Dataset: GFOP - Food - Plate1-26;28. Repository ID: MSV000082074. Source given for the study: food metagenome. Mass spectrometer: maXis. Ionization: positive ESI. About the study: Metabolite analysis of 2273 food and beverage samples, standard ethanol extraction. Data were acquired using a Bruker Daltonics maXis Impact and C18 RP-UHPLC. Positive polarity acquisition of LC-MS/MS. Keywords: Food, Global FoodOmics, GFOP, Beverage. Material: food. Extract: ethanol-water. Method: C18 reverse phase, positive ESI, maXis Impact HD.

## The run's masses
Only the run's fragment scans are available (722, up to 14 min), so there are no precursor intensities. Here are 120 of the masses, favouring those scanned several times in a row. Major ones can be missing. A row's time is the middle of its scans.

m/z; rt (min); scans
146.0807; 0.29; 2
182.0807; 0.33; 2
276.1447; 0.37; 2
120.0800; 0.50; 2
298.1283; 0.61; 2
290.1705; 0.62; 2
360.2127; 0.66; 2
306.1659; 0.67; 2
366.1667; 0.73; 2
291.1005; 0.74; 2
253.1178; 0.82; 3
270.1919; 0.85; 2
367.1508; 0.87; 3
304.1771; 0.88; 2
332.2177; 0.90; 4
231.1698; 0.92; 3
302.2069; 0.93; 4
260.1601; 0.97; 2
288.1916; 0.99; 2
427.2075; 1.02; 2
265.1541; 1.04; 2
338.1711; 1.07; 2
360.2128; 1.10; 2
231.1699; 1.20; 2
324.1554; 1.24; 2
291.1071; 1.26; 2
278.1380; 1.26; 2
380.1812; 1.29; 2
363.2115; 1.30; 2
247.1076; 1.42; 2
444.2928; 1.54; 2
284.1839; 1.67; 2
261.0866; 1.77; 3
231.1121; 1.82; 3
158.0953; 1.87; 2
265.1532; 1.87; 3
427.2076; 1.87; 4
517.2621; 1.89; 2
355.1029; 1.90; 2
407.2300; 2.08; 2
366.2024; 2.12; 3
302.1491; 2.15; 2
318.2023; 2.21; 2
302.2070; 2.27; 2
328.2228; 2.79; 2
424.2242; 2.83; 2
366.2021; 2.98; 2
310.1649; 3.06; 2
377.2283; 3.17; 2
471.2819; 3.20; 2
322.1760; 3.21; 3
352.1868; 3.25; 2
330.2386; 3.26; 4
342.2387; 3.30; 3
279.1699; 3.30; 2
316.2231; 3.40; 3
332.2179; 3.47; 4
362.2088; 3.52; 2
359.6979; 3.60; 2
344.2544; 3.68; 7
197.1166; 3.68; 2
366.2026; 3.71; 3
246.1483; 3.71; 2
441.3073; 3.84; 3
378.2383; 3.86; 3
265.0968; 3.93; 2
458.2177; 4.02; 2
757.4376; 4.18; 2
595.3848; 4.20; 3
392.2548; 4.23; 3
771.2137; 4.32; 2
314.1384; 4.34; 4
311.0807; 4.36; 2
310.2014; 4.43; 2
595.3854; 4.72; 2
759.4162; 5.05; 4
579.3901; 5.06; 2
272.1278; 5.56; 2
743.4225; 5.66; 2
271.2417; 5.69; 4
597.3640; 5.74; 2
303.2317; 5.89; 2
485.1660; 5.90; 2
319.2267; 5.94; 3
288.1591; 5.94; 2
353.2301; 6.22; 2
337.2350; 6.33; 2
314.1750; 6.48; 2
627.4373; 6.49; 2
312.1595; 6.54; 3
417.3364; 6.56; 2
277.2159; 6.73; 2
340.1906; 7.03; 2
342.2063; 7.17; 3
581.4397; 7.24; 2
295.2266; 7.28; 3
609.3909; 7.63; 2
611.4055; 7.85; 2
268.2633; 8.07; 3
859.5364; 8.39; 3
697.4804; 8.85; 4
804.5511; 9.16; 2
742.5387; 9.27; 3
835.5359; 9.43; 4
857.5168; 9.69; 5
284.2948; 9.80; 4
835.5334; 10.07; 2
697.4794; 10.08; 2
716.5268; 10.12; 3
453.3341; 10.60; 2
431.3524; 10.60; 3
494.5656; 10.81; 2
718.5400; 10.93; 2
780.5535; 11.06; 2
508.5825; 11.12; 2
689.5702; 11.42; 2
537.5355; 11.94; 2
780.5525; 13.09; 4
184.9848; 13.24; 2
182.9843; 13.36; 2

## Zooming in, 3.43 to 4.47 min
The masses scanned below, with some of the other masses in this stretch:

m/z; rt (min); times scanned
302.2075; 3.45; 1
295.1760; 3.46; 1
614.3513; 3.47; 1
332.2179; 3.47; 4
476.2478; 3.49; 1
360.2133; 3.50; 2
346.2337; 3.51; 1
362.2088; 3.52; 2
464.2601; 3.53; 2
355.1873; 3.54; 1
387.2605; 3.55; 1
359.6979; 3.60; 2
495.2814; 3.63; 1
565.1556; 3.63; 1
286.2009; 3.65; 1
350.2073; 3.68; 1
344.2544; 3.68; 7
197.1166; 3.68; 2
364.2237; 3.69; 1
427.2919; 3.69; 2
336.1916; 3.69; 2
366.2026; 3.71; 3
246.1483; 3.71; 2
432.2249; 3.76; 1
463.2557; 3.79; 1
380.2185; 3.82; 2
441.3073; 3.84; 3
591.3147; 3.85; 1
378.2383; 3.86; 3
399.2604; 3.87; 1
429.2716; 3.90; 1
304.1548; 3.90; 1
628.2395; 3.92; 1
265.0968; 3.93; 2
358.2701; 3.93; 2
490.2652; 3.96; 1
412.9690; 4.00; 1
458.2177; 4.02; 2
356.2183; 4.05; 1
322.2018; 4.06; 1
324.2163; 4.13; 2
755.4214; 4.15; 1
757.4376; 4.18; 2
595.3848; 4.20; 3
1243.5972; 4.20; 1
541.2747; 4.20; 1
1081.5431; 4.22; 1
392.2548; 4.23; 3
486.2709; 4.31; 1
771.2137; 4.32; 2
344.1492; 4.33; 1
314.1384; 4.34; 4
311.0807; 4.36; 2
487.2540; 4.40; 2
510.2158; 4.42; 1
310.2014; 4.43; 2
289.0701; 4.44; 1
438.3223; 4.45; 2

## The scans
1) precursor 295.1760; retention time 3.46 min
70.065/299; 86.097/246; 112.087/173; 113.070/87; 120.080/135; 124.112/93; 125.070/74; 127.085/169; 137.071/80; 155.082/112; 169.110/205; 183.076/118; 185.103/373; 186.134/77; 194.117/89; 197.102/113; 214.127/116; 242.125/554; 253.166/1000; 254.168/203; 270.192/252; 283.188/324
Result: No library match. Formula: undetermined. Low-mass fragments fit 124.112 C8H14N+, 120.080 C8H10N+, 113.070 C5H9N2O+, 70.065 C4H8N+. Possible markers: 70.065 (proline immonium).

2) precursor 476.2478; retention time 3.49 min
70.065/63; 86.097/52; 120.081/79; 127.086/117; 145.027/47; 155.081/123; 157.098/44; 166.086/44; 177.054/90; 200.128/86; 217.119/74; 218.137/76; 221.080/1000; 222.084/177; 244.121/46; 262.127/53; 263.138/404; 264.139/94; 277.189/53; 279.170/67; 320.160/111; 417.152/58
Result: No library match. Formula: undetermined. Low-mass fragments fit 120.081 C8H10N+, 86.097 C5H12N+, 70.065 C4H8N+.

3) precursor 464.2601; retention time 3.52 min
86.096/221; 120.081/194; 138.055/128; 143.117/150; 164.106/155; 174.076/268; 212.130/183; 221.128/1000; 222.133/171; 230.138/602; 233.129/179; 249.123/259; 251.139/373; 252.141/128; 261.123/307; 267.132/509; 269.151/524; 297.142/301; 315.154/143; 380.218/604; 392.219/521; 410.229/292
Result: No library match. Formula: undetermined. Low-mass fragments fit 138.055 C7H8NO2+, 86.096 C5H12N+. Possible markers: 86.096 (leucine or isoleucine immonium).

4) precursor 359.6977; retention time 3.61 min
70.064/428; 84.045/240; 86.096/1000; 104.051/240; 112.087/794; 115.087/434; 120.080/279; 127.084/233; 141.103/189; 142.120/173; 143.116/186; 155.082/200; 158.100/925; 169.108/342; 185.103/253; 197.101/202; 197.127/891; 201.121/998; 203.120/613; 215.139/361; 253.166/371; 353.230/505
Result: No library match. Formula: undetermined. Low-mass fragments fit 120.080 C8H10N+, 115.087 C5H11N2O+, 86.096 C5H12N+, 70.064 C4H8N+. Possible markers: 120.080 (phenylalanine immonium), 86.096 (leucine or isoleucine immonium), 70.064 (proline immonium).

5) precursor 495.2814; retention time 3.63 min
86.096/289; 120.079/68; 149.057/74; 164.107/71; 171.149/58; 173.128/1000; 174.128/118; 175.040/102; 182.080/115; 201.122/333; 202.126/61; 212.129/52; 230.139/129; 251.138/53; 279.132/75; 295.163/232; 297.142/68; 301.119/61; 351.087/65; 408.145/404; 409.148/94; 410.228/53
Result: Tentative composition C24H39N4O7+.
Peak formulas, by exact mass:
- 86.096: C5H12N+
- 120.079: C8H10N+
- 164.107: C10H14NO+
- 173.128: C8H17N2O2+
- 182.080: C9H12NO3+
- 201.122: C9H17N2O3+
- 230.139: C14H18N2O+•
- 251.138: C13H19N2O3+
- 279.132: C14H19N2O4+
- 295.163: C15H23N2O4+
- 297.142: C14H21N2O5+

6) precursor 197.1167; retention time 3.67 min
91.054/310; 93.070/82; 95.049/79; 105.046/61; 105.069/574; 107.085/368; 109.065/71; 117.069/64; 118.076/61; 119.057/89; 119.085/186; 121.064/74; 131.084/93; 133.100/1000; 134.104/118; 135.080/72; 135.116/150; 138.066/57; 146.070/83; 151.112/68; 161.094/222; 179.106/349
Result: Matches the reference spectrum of Loliolide. Formula C11H16O3, ion [M+H]+, structure CC1(C)CC(O)CC2(C)OC(=O)C=C12. Compound class: Benzofurans.
Peak formulas, by exact mass:
- 91.054: C7H7+
- 93.070: C7H9+
- 95.049: C6H7O+
- 105.069: C8H9+
- 107.085: C8H11+
- 109.065: C7H9O+
- 117.069: C9H9+
- 119.085: C9H11+
- 121.064: C8H9O+
- 131.084: C10H11+
- 133.100: C10H13+
- 135.080: C9H11O+
- 135.116: C10H15+
- 151.112: C10H15O+
- 179.106: C11H15O2+

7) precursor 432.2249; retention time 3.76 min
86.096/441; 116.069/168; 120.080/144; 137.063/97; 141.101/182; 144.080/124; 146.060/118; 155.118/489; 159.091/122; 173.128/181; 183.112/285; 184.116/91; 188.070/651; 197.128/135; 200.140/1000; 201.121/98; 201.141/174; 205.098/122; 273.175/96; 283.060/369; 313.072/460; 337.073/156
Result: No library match. Formula: undetermined. Low-mass fragments fit 159.091 C10H11N2+, 155.118 C8H15N2O+, 144.080 C10H10N+, 120.080 C8H10N+, 86.096 C5H12N+. Possible markers: 86.096 (leucine or isoleucine immonium).

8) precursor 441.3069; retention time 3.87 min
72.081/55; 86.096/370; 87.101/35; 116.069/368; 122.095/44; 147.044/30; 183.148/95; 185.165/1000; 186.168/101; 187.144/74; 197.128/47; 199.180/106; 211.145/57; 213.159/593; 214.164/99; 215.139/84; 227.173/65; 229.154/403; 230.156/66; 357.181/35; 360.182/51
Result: Ion C22H41N4O5+, likely [M+H]+ of C22H40N4O5; structure open.
Peak formulas, by exact mass:
- 72.081: C4H10N+
- 86.096: C5H12N+
- 116.069: C5H10NO2+
- 122.095: C8H12N+
- 183.148: C10H19N2O+
- 185.165: C10H21N2O+
- 197.128: C10H17N2O2+
- 199.180: C11H23N2O+
- 213.159: C11H21N2O2+
- 215.139: C10H19N2O3+
- 227.173: C12H23N2O2+
- 229.154: C11H21N2O3+

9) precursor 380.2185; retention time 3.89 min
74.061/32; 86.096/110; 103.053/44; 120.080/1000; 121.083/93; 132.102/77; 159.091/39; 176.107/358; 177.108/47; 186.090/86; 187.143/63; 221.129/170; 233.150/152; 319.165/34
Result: [M+H]+ of C19H29N3O5; a weak lead is Phe-Leu-Thr, CC(C)CC(NC(=O)C(N)Cc1ccccc1)C(=O)NC(C(=O)O)C(C)O or something close to it.
Peak formulas, by exact mass:
- 86.096: C5H12N+
- 103.053: C8H7+
- 120.080: C8H10N+
- 132.102: C6H14NO2+
- 186.090: C12H12NO+
- 187.143: C9H19N2O2+
- 233.150: C13H19N3O+•

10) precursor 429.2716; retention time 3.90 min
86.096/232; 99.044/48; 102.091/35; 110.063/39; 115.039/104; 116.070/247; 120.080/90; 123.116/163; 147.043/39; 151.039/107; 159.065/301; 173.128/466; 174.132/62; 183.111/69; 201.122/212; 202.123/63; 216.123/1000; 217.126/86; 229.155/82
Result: Ion C20H37N4O6+, likely [M+H]+ of C20H36N4O6; structure open.
Peak formulas, by exact mass:
- 86.096: C5H12N+
- 99.044: C5H7O2+
- 115.039: C5H7O3+
- 116.070: C5H10NO2+
- 120.080: C8H10N+
- 123.116: C9H15+
- 173.128: C8H17N2O2+
- 183.111: C9H15N2O2+
- 201.122: C9H17N2O3+
- 216.123: C10H18NO4+

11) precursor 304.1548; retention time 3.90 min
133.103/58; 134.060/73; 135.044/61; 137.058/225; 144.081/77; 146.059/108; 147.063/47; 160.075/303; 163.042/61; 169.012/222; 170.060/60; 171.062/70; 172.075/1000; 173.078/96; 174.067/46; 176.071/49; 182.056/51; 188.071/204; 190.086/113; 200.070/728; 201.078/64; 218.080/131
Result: Ion C17H22NO4+, likely [M+H]+ of C17H21NO4; structure open.
Peak formulas, by exact mass:
- 134.060: C8H8NO+
- 144.081: C10H10N+
- 146.059: C9H8NO+
- 160.075: C10H10NO+
- 170.060: C11H8NO+
- 172.075: C11H10NO+
- 190.086: C11H12NO2+
- 200.070: C12H10NO2+
- 218.080: C12H12NO3+

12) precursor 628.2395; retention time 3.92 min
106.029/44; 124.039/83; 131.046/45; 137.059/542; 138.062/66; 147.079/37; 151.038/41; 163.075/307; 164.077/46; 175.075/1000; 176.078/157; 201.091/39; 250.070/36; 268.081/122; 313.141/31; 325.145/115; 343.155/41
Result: Composition C32H38NO12+; not identified further.
Peak formulas, by exact mass:
- 106.029: C6H4NO+
- 124.039: C6H6NO2+
- 137.059: C8H9O2+
- 151.038: C8H7O3+
- 163.075: C10H11O2+
- 175.075: C11H11O2+
- 268.081: C12H14NO6+
- 325.145: C23H19NO+•

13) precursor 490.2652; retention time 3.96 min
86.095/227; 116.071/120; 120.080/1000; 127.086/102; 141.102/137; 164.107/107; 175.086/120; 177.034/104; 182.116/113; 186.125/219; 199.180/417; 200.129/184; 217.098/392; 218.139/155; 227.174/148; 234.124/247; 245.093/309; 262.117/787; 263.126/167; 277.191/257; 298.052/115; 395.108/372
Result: Tentative composition C24H36N5O6+.
Peak formulas, by exact mass:
- 86.095: C5H12N+
- 116.071: C5H10NO2+
- 120.080: C8H10N+
- 127.086: C6H11N2O+
- 141.102: C7H13N2O+
- 164.107: C10H14NO+
- 175.086: C10H11N2O+
- 182.116: C10H16NO2+
- 199.180: C11H23N2O+
- 200.129: C13H16N2+•
- 227.174: C12H23N2O2+
- 234.124: C14H18O3+•
- 245.093: C16H11N3+•
- 262.117: C13H16N3O3+
- 263.126: C15H19O4+

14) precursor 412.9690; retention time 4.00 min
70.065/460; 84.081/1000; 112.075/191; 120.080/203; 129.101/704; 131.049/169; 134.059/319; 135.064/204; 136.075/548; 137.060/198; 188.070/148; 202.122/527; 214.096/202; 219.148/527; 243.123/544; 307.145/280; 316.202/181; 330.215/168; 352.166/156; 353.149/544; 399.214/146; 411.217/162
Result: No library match. Formula: undetermined. Low-mass fragments fit 120.080 C8H10N+, 112.075 C6H10NO+, 84.081 C5H10N+, 70.065 C4H8N+. Possible markers: 120.080 (phenylalanine immonium), 84.081 (lysine or pipecolate immonium), 70.065 (proline immonium).

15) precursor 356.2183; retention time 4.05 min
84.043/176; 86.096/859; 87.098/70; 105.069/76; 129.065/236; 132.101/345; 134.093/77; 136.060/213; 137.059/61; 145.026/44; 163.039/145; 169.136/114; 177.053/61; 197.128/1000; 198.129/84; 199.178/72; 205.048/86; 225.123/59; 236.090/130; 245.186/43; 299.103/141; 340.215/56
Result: Composition C17H30N3O5+; not identified further.
Peak formulas, by exact mass:
- 84.043: C4H6NO+
- 86.096: C5H12N+
- 105.069: C8H9+
- 129.065: C5H9N2O2+
- 132.101: C6H14NO2+
- 136.060: C4H10NO4+
- 137.059: C8H9O2+
- 163.039: C9H7O3+
- 177.053: C10H9O3+
- 197.128: C10H17N2O2+
- 199.178: C11H23N2O+
- 225.123: C11H17N2O3+

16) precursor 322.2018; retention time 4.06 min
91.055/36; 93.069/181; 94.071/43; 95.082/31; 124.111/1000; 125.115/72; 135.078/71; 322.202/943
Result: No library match. Candidate ion formulas, none certain: C18H28NO4+ 0.86. The first would be C18H27NO4 as [M+H]+. If C18H28NO4+: assigned product ions: 124.111 C8H14N+, 93.069 C7H9+.

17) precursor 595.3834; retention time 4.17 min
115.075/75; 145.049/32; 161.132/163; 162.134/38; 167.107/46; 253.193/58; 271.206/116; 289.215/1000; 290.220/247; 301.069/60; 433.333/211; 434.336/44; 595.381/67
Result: Ion C33H55O9+, likely [M+H]+ of C33H54O9; structure open.
Peak formulas, by exact mass:
- 115.075: C6H11O2+
- 161.132: C12H17+
- 167.107: C10H15O2+
- 253.193: C19H25+
- 289.215: C19H29O2+
- 301.069: C16H13O6+
- 595.381: C33H55O9+ (precursor)

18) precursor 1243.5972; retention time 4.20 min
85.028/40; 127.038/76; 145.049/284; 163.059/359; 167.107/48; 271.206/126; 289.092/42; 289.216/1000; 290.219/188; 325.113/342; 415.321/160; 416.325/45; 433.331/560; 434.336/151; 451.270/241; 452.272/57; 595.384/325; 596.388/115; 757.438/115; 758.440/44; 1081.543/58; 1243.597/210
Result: [M+H]+ of C57H94O29; a weak lead is CC1CCC2(OC1)OC1CC3C4CCC5CC(OC6OC(CO)C(O)C(OC7OC(CO)C(OC8OC(CO)C(O)C(OC9OC(CO)C(O)C(O)C9O)C8OC8OC(CO)C(O)C(O)C8O)C(O)C7O)C6O)C(O)CC5(C)C4CCC3(C)C1C2C or something close to it. Likely class: Steroids and steroid derivatives.
Peak formulas, by exact mass:
- 127.038: C6H7O3+
- 145.049: C6H9O4+
- 163.059: C6H11O5+
- 271.206: C19H27O+
- 289.092: C12H17O8+
- 289.216: C19H29O2+
- 325.113: C12H21O10+
- 433.331: C27H45O4+
- 1243.597: C57H95O29+ (precursor)

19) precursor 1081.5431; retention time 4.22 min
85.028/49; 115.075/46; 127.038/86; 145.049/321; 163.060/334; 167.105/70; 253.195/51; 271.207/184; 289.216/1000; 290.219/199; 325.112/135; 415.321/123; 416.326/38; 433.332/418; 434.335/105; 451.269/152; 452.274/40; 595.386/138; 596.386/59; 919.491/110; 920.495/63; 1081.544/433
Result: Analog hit: Tomatoside A | CC(CCC1(O)OC2CC3C4CCC5CC(OC6OC(CO)C(OC7OC(CO)C(O)C(O)C7OC7OC(CO)C(O)C(O)C7O)C(O)C6O)CCC5(C)C4CCC3(C)C2C1C)COC1OC(CO)C(O)C(O)C1O | [M+H-H2O]+ | delta +15.9949 | +O. Ion formula C51H85O24+. Treat the relationship as a lead only.
Peak formulas, by exact mass:
- 115.075: C6H11O2+
- 145.049: C6H9O4+
- 163.060: C6H11O5+
- 167.105: C10H15O2+
- 289.216: C19H29O2+
- 325.112: C12H21O10+
- 1081.544: C51H85O24+ (precursor)

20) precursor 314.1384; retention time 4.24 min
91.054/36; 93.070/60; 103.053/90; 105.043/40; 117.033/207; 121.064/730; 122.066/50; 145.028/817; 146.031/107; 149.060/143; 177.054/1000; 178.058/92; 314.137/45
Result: feruloyltyramine, C18H19NO4, [M+H]+, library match (level 2). SMILES c1cc(O)ccc1CCNC(=O)C=Cc1ccc(O)c(OC)c1. Belongs to Benzenoids > Phenols.
Peak formulas, by exact mass:
- 91.054: C7H7+ benzyl/tropylium
- 93.070: C7H9+
- 103.053: C8H7+
- 117.033: C8H5O+
- 121.064: C8H9O+ (piece *CCc1ccc(O)cc1)
- 145.028: C9H5O2+
- 149.060: C9H9O2+ (piece *C=Cc1ccc(O)c(OC)c1)
- 177.054: C10H9O3+ feruloyl acylium
- 314.137: C18H20NO4+ (precursor)

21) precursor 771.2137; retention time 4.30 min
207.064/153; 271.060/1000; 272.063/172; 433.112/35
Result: Composition C37H39O18+; not identified further.
Peak formulas, by exact mass:
- 207.064: C11H11O4+
- 271.060: C15H11O5+

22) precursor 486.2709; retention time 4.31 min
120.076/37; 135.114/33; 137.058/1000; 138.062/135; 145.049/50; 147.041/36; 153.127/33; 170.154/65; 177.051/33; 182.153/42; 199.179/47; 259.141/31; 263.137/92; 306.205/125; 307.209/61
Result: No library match. Formula: undetermined. Mass differences fit C6H12O6 to 306.205. Low-mass fragments fit 170.154 C10H20NO+.

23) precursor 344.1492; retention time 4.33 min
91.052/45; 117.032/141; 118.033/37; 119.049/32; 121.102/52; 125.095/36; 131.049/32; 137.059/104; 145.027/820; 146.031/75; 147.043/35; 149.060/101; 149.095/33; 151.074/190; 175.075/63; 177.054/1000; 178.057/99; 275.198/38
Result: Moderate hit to n-feruloyl-3-methoxytyramine, COc1cc(C=CC(O)=NCCc2ccc(O)c(OC)c2)ccc1O; C19H21NO5 as [M+H]+. The formula is firmer than the structure.
Peak formulas, by exact mass:
- 119.049: C8H7O+
- 145.027: C9H5O2+
- 151.074: C9H11O2+
- 177.054: C10H9O3+

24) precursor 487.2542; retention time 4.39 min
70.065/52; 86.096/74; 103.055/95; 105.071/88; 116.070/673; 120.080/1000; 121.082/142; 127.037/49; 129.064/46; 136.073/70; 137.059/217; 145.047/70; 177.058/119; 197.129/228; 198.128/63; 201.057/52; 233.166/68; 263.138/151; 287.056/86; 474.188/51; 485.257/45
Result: Ion C25H35N4O6+, likely [M+H]+ of C25H34N4O6; structure open.
Peak formulas, by exact mass:
- 70.065: C4H8N+
- 86.096: C5H12N+
- 116.070: C5H10NO2+
- 120.080: C8H10N+
- 129.064: C5H9N2O2+
- 137.059: C8H9O2+
- 263.138: C14H19N2O3+
Ranked candidates for C25H34N4O6 [M+H]+:
- CCC(C)C(NC(=O)C1CCC(=O)N1)C(=O)NC(Cc1ccccc1)C(=O)N1CCCC1C(=O)O (in silico): 5%
- CC(C)CC(NC(=O)C1CCC(=O)N1)C(=O)NC(Cc1ccccc1)C(=O)N1CCCC1C(=O)O (in silico): 5%
- other: 90%

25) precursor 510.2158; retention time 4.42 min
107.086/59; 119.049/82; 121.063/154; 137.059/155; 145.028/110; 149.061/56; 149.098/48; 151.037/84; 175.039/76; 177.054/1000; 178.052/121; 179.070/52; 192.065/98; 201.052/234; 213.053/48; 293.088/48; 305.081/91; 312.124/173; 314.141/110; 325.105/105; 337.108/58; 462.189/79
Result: Composition C28H32NO8+; not identified further.
Peak formulas, by exact mass:
- 107.086: C8H11+
- 119.049: C8H7O+
- 137.059: C8H9O2+
- 145.028: C9H5O2+
- 151.037: C8H7O3+
- 175.039: C10H7O3+
- 177.054: C10H9O3+
- 179.070: C10H11O3+
- 192.065: C10H10NO3+
- 201.052: C12H9O3+
- 213.053: C13H9O3+
- 325.105: C19H17O5+
- 462.189: C27H28NO6+

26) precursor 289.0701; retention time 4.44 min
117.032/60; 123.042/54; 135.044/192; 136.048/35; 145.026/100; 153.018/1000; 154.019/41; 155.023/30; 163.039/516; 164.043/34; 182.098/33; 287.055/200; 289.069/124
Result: Level 2: Eriodictyol | C15H12O6 | [M+H]+ | O=C1CC(c2ccc(O)c(O)c2)Oc2cc(O)cc(O)c21 Could also be O=C1c2cc(O)cc(O)c2OCC1c1ccc(O)c(O)c1.
Peak formulas, by exact mass:
- 117.032: C8H5O+
- 135.044: C8H7O2+
- 153.018: C7H5O4+
- 163.039: C9H7O3+
- 289.069: C15H13O6+ (precursor)

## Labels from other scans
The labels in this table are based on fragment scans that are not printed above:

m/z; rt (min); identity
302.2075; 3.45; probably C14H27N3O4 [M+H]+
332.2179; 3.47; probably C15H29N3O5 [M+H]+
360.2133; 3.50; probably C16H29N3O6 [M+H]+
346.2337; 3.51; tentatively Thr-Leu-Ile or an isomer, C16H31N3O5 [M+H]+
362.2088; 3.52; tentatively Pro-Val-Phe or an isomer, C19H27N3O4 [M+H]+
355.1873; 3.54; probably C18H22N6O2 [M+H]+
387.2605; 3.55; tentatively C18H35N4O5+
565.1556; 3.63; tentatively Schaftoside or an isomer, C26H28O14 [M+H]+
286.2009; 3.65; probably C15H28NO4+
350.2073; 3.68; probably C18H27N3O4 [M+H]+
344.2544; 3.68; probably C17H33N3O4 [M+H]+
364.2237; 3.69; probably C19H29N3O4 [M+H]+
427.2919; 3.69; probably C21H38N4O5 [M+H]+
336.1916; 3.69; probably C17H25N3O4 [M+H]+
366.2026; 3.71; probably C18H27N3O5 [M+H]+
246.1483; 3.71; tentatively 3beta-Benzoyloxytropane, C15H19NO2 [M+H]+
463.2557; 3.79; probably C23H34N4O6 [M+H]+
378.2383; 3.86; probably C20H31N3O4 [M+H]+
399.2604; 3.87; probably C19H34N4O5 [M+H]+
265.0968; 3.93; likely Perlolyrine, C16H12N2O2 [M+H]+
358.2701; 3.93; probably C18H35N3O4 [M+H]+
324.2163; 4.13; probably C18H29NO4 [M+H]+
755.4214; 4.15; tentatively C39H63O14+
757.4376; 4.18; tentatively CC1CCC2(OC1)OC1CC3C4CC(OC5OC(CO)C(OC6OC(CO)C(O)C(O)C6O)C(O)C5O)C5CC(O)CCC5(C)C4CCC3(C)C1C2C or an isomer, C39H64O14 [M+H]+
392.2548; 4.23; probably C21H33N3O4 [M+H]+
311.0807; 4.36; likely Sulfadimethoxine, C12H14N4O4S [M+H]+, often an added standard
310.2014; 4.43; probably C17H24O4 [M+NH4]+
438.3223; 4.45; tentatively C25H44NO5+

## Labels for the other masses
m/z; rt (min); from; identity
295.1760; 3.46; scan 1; unknown
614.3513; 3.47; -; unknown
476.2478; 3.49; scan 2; unknown
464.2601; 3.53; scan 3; unknown
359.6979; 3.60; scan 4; unknown
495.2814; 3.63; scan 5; tentatively C24H39N4O7+
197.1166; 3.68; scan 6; putatively Loliolide, C11H16O3 [M+H]+
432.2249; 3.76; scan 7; unknown
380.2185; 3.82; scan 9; tentatively Phe-Leu-Thr or an isomer, C19H29N3O5 [M+H]+
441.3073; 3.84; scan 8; probably C22H40N4O5 [M+H]+
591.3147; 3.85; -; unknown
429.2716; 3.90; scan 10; probably C20H36N4O6 [M+H]+
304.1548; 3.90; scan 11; probably C17H21NO4 [M+H]+
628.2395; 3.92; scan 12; C32H38NO12+
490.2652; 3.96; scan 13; tentatively C24H36N5O6+
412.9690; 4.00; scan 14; unknown
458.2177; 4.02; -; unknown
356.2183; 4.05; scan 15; C17H30N3O5+
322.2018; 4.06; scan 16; unknown
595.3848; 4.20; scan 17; probably C33H54O9 [M+H]+
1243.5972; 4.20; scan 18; tentatively CC1CCC2(OC1)OC1CC3C4CCC5CC(OC6OC(CO)C(O)C(OC7OC(CO)C(OC8OC(CO)C(O)C(OC9OC(CO)C(O)C(O)C9O)C8OC8OC(CO)C(O)C(O)C8O)C(O)C7O)C6O)C(O)CC5(C)C4CCC3(C)C1C2C or an isomer, C57H94O29 [M+H]+
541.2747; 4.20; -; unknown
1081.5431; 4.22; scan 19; C51H85O24+
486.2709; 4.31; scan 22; unknown
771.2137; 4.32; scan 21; C37H39O18+
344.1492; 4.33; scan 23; tentatively n-feruloyl-3-methoxytyramine or an isomer, C19H21NO5 [M+H]+
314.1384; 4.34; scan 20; putatively feruloyltyramine, C18H19NO4 [M+H]+
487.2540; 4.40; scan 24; probably C25H34N4O6 [M+H]+
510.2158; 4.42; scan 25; C28H32NO8+
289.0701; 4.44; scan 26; putatively Eriodictyol or an isomer, C15H12O6 [M+H]+